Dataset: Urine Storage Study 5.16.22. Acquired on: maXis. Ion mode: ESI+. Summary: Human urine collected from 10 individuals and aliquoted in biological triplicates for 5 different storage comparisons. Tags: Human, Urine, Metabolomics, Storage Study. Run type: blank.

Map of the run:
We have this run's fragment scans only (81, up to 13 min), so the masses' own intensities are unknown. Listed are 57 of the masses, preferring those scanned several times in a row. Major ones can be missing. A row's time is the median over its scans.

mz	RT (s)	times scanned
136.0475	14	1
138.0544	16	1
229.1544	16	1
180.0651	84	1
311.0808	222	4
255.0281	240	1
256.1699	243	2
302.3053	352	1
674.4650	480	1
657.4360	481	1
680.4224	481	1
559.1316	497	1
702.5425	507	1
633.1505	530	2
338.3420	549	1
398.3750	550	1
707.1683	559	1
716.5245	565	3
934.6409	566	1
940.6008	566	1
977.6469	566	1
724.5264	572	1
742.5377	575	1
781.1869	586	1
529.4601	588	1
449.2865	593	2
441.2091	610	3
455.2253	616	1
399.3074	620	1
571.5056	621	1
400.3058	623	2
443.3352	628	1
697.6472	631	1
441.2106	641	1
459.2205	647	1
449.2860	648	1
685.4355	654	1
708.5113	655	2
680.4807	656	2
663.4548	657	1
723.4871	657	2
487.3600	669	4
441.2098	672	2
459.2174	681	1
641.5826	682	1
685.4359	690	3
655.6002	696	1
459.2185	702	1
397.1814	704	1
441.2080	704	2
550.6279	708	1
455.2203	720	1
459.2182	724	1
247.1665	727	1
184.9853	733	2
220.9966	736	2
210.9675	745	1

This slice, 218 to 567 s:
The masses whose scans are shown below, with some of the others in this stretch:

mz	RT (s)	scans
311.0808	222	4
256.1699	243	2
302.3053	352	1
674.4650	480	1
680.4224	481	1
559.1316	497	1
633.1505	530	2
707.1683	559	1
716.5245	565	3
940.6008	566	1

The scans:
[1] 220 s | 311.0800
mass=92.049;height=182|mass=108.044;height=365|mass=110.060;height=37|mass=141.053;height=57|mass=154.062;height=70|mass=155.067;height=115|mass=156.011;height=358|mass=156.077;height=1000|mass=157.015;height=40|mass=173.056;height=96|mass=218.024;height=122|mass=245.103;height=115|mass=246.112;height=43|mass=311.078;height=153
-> Putatively Sulfadimethoxine (C12H14N4O4S, [M+H]+): COc1cc(NS(=O)(=O)c2ccc(N)cc2)nc(OC)n1 Alternative with the same formula: Sulfadoxine (COc1ncnc(NS(=O)(=O)c2ccc(N)cc2)c1OC).
Assigned peaks:
- 92.049 = C6H6N+
- 108.044 = C6H6NO+
- 110.060 = C6H8NO+
- 156.011 = C6H6NO2S+
- 156.077 = C6H10N3O2+
- 173.056 = C6H9N2O4+
- 245.103 = C12H13N4O2+ loss of H2O2S
- 311.078 = C12H15N4O4S+ precursor

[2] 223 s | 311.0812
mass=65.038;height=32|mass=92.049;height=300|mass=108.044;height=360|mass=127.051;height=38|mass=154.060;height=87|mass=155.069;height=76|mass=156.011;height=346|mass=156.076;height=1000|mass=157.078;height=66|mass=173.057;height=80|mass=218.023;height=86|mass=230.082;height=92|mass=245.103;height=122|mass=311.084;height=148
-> C12H14N4O4S, seen as [M+H]+. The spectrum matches Sulfadimethoxine, COc1cc(NS(=O)(=O)c2ccc(N)cc2)nc(OC)n1 (MSI level 2). The spectrum does not separate it from Sulfadoxine (COc1ncnc(NS(=O)(=O)c2ccc(N)cc2)c1OC).
Assigned peaks:
- 65.038 = C5H5+
- 92.049 = C6H6N+
- 108.044 = C6H6NO+
- 154.060 = C6H8N3O2+
- 156.011 = C6H6NO2S+
- 156.076 = C6H10N3O2+
- 218.023 = C6H8N3O4S+ loss of C6H7N
- 245.103 = C12H13N4O2+ loss of H2O2S

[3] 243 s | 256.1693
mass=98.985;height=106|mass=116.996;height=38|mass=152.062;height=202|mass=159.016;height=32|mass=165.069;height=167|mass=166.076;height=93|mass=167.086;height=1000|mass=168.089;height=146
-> Ion formula C17H22NO+; adduct and structure open. Confidence 1.00. Class: Benzene and substituted derivatives.
Assigned peaks:
- 167.086 = C13H11+ loss of C4H11NO

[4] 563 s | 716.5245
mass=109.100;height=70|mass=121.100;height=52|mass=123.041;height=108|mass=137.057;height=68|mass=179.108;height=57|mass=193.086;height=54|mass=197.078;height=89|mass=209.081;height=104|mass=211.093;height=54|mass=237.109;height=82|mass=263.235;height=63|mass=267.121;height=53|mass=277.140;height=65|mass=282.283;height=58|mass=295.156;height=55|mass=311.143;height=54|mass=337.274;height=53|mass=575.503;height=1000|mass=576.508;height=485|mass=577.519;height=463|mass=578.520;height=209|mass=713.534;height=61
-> Fragments are those of a phosphatidylethanolamine. Mass fits PE 34:2, C39H74NO8P, as [M+H]+.
Assigned peaks:
- 109.100 = C8H13+
- 121.100 = C9H13+
- 193.086 = C11H13O3+
- 209.081 = C11H13O4+
- 263.235 = C18H31O+
- 267.121 = C14H19O5+
- 277.140 = C16H21O4+
- 337.274 = C21H37O3+
- 575.503 = C37H67O4+
- 577.519 = C37H69O4+

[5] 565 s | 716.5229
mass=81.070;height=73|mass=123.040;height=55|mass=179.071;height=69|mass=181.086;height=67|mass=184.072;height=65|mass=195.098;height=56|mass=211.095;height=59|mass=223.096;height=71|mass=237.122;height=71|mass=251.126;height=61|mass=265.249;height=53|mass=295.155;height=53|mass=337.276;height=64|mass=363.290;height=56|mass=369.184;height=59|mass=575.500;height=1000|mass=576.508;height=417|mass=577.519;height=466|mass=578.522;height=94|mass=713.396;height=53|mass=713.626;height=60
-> Ion formula C39H75NO8P+; adduct and structure open. Confidence 0.99. Class: Glycerophospholipids.
Assigned peaks:
- 81.070 = C6H9+
- 179.071 = C10H11O3+
- 181.086 = C10H13O3+
- 184.072 = C5H15NO4P+
- 211.095 = C11H15O4+
- 223.096 = C12H15O4+
- 251.126 = C14H19O4+
- 295.155 = C16H23O5+
- 363.290 = C23H39O3+
- 575.500 = C37H67O4+
- 576.508 = C33H71NO4P+
- 577.519 = C37H69O4+

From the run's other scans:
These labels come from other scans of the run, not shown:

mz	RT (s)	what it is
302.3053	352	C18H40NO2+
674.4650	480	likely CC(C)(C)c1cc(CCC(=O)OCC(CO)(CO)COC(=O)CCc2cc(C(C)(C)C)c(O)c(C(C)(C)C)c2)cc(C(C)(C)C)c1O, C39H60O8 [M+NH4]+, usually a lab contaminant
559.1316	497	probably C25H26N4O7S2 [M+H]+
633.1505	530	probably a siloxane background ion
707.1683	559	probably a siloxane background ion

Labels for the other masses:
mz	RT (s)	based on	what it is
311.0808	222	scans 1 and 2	putatively Sulfadimethoxine or an isomer, C12H14N4O4S [M+H]+, often an added standard
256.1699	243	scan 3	C17H22NO+
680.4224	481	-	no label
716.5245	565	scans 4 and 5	PE 34:2, C39H74NO8P [M+H]+
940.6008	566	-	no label